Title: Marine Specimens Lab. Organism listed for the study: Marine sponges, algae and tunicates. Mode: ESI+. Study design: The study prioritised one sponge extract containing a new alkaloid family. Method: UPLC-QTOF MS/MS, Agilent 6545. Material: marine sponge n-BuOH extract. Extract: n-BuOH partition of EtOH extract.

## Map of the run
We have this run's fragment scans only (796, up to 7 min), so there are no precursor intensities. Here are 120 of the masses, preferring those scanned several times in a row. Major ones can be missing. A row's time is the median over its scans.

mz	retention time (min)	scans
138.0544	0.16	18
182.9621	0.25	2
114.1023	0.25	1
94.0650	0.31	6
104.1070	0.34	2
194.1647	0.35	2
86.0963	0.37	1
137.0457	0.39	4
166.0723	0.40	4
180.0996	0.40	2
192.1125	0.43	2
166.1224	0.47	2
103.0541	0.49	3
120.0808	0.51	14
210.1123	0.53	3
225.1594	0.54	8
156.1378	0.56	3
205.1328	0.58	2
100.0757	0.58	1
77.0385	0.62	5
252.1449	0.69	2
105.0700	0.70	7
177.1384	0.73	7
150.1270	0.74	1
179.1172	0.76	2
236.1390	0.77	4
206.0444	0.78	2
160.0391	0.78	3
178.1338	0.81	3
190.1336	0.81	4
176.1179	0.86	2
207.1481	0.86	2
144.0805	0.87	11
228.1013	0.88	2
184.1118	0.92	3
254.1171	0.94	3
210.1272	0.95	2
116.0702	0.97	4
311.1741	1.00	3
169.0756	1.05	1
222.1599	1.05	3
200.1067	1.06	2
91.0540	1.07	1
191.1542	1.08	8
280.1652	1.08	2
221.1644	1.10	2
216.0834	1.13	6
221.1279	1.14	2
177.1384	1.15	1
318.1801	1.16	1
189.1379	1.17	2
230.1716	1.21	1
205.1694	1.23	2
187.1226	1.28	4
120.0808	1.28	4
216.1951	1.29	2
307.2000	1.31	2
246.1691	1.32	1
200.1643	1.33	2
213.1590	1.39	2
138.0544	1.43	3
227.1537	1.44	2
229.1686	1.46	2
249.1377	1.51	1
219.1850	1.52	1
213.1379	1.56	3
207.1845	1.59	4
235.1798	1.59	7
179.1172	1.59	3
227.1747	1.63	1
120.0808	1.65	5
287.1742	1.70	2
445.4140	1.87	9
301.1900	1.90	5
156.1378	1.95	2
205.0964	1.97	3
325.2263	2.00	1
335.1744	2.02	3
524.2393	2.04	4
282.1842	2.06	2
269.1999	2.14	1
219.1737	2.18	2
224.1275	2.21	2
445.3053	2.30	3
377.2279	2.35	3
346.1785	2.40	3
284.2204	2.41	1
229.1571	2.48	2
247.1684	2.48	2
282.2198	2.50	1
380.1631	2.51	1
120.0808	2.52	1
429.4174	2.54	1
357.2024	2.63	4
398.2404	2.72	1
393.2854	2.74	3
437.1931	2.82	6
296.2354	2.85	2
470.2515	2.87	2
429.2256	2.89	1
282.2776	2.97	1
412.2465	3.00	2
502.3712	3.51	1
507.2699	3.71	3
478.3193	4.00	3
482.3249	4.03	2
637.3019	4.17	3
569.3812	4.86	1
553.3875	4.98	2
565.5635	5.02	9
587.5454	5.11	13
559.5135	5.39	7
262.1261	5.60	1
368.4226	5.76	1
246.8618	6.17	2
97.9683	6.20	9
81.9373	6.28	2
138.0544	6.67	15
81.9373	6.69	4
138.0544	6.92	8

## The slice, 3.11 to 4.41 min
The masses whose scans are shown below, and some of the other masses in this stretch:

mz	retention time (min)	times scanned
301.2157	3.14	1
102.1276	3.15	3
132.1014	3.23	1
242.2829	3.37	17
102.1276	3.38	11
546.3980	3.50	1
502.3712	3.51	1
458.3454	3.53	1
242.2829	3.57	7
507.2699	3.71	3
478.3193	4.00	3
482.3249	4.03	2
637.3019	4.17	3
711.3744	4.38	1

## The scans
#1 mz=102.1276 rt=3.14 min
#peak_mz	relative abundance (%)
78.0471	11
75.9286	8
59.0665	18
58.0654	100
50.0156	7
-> C6H16N+; most likely C6H15N as [M+H]+. No structure assigned. Likely class: Organonitrogen compounds.
Peak formulas, by exact mass: 58.0654 = C3H8N+
Chance of each structure for C6H15N [M+H]+: Triethylamine, CCN(CC)CC (0.30); Dipropylamine, CCCNCCC (0.11); 1,3-Dimethylbutylamine, CC(C)CC(C)N (0.10); N,N-dimethylbutylamine, CCCCN(C)C (0.07); something else (0.42)

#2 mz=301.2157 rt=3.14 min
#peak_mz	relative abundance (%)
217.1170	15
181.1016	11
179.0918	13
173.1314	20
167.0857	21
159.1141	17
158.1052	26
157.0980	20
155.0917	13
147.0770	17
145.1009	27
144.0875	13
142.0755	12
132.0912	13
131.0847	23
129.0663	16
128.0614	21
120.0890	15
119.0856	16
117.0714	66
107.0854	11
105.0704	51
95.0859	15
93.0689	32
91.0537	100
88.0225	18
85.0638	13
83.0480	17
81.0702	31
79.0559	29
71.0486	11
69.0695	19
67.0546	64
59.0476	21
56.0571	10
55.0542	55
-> The ion is C20H29O2+.
Peak formulas, by exact mass: 55.0542 = C4H7+; 59.0476 = C3H7O+; 67.0546 = C5H7+; 69.0695 = C5H9+; 71.0486 = C4H7O+; 81.0702 = C6H9+; 83.0480 = C5H7O+; 85.0638 = C5H9O+; 91.0537 = C7H7+; 93.0689 = C7H9+; 95.0859 = C7H11+; 105.0704 = C8H9+; 107.0854 = C8H11+; 119.0856 = C9H11+; 131.0847 = C10H11+; 145.1009 = C11H13+; 173.1314 = C13H17+

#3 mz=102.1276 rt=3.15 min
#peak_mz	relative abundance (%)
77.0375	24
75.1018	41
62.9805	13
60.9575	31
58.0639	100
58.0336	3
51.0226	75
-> The ion is C6H16N+. This scan alone may not settle the call.

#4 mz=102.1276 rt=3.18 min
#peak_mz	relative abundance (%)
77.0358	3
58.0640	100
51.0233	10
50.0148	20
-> [M+H]+ of C6H15N, probably Triethylamine, CCN(CC)CC. Likely class: Organonitrogen compounds.
Peak formulas, by exact mass: 58.0640 = C3H8N+
Chance of each structure for C6H15N [M+H]+: Triethylamine, CCN(CC)CC (0.76); something else (0.24)

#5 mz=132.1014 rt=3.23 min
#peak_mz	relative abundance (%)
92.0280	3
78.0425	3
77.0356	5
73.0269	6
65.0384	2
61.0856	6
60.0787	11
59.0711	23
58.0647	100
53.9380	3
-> The ion is C6H14NO2+. This scan alone may not settle the call.
Peak formulas, by exact mass: 58.0647 = C3H8N+; 73.0269 = C3H5O2+
Chance of each structure: Alanine betaine, CC(C(=O)[O-])[N+](C)(C)C as [M+H]+ (0.30); (2-methoxy-2-oxoethyl)-trimethylazanium, COC(=O)C[N+](C)(C)C as [M]+ (0.06); Beta-alanine betaine, C[N+](C)(C)CCC(=O)[O-] as [M+H]+ (0.04); (3-hydroxy-2-oxopropyl)-trimethylazanium, C[N+](C)(C)CC(=O)CO as [M]+ (0.03); something else (0.57)

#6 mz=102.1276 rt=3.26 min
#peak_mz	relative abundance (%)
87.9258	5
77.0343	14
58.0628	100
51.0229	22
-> The ion is C6H16N+. This scan alone may not settle the call. Some main peaks are unassigned, so the spectrum may be mixed.

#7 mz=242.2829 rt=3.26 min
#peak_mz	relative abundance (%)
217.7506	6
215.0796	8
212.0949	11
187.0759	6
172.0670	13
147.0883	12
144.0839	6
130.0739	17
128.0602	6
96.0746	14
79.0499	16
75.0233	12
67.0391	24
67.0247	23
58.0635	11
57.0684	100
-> Best ion formula, uncertain: C16H36N+. Some main peaks are unassigned, so the spectrum may be mixed.

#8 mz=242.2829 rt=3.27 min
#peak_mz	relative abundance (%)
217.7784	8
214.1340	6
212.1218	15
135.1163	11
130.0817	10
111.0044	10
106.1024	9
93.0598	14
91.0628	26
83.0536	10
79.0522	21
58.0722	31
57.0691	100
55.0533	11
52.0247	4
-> The ion is C16H36N+. Some main peaks are unassigned, so the spectrum may be mixed.

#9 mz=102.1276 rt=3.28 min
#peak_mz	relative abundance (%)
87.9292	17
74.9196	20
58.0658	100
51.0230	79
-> C6H16N+; most likely C6H15N as [M+H]+. No structure assigned.

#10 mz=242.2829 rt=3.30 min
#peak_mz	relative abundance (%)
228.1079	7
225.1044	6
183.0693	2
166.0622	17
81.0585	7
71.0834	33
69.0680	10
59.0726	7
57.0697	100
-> The ion is C16H36N+. Likely class: Organonitrogen compounds. This scan alone may not settle the call.
Peak formulas, by exact mass: 57.0697 = C4H9+

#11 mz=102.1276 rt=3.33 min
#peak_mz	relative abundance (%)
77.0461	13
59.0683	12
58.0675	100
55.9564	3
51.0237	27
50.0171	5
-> The ion is C6H16N+. This scan alone may not settle the call. Some main peaks are unassigned, so the spectrum may be mixed.

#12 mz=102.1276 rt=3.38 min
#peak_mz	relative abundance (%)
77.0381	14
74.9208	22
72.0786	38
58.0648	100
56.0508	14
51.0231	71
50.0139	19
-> C6H16N+; most likely C6H15N as [M+H]+. No structure assigned.

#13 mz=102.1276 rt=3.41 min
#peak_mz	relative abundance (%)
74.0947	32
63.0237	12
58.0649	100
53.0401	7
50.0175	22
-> [M+H]+ of C6H15N, probably Triethylamine, CCN(CC)CC. Likely class: Organonitrogen compounds. This scan alone may not settle the call.
Peak formulas, by exact mass: 58.0649 = C3H8N+
Chance of each structure for C6H15N [M+H]+: Triethylamine, CCN(CC)CC (0.72); something else (0.28)

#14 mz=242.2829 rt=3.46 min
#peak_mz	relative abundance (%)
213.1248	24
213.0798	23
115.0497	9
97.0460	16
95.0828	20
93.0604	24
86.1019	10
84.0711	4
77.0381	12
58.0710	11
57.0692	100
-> The ion is C16H36N+. Some main peaks are unassigned, so the spectrum may be mixed.

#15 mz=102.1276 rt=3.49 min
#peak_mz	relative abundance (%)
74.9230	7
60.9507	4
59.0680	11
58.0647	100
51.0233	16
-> [M+H]+ of C6H15N, probably Triethylamine, CCN(CC)CC. Likely class: Organonitrogen compounds.
Peak formulas, by exact mass: 58.0647 = C3H8N+
Chance of each structure for C6H15N [M+H]+: Triethylamine, CCN(CC)CC (0.76); something else (0.24)

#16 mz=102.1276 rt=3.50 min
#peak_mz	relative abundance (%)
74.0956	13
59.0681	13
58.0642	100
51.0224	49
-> [M+H]+ of C6H15N, probably Triethylamine, CCN(CC)CC. Likely class: Organonitrogen compounds.
Peak formulas, by exact mass: 58.0642 = C3H8N+; 74.0956 = C4H12N+
Chance of each structure for C6H15N [M+H]+: Triethylamine, CCN(CC)CC (0.76); something else (0.24)

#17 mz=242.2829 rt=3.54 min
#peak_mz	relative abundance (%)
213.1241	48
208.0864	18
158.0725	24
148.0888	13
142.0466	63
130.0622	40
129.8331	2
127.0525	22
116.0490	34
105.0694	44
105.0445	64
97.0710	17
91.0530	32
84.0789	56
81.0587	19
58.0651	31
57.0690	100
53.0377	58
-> Best ion formula, uncertain: C16H36N+. Some main peaks are unassigned, so the spectrum may be mixed.

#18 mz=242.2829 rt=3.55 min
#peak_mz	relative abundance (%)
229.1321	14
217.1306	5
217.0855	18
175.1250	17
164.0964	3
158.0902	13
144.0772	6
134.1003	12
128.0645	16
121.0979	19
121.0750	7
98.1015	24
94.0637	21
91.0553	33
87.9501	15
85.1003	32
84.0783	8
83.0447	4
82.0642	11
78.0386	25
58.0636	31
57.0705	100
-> The ion is C16H36N+.

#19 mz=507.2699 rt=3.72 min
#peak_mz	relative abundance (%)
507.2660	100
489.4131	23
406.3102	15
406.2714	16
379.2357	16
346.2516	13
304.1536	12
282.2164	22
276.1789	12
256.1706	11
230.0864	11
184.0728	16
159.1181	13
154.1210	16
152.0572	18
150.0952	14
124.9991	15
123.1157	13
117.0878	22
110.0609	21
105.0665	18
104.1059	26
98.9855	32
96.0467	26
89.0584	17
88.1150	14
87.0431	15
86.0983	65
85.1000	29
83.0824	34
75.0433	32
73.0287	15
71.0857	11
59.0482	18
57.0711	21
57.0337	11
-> By mass alone: 110.0609 C6H8NO+, 104.1059 C5H14NO+, 89.0584 C4H9O2+, 87.0431 C4H7O2+, 85.1000 C6H13+, 75.0433 C3H7O2+, 73.0287 C3H5O2+, 71.0857 C5H11+, 59.0482 C3H7O+, 57.0711 C4H9+, 57.0337 C3H5O+. Possible markers: 104.1059 (choline), 89.0584 (polyethylene glycol unit).

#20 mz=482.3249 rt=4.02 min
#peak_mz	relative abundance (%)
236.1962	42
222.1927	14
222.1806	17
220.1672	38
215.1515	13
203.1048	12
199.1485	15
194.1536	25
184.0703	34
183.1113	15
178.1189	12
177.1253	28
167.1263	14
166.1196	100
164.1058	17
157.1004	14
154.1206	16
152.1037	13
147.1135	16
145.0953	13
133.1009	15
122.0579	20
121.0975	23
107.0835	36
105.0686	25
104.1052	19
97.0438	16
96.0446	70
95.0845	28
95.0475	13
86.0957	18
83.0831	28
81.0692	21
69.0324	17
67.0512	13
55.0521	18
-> By mass alone: 133.1009 C10H13+, 86.0957 C5H12N+. Possible markers: 86.0957 (leucine or isoleucine immonium).

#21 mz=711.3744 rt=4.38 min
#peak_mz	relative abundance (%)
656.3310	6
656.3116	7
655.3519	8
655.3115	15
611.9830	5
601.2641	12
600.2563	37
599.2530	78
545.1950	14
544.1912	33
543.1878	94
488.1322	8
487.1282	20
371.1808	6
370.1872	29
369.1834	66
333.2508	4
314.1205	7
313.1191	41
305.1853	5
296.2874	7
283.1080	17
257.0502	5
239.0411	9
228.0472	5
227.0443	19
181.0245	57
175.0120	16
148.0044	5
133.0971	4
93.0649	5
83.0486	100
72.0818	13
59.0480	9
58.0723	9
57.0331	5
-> Losses from the precursor: C4H8 to 655.3115. By mass alone: 72.0818 C4H10N+, 59.0480 C3H7O+, 57.0331 C3H5O+.

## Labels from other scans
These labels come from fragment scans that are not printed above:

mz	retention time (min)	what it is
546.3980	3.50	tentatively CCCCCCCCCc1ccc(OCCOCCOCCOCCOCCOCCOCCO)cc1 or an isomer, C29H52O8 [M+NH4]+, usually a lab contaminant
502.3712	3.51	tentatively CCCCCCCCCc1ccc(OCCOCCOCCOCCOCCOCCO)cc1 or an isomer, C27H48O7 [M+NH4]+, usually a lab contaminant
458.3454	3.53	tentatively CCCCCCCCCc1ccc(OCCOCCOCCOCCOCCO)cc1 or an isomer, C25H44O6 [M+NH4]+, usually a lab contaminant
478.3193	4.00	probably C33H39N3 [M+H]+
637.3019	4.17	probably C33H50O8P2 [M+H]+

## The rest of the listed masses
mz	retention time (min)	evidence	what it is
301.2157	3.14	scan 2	C20H29O2+
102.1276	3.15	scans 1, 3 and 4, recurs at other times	likely Triethylamine, C6H15N [M+H]+, usually a lab contaminant (perhaps background, or a peak's tail)
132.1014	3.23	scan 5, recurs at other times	probably C6H14NO2+ (perhaps background, or a peak's tail)
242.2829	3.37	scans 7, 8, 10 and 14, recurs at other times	tentatively C16H36N+ (the spectrum may be mixed) (perhaps background, or a peak's tail)
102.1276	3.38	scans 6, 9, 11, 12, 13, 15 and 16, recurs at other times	likely Triethylamine, C6H15N [M+H]+, usually a lab contaminant (perhaps background, or a peak's tail)
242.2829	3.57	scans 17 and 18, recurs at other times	tentatively C16H36N+ (the spectrum may be mixed) (perhaps background, or a peak's tail)
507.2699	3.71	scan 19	unknown
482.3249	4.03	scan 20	unknown
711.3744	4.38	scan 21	unknown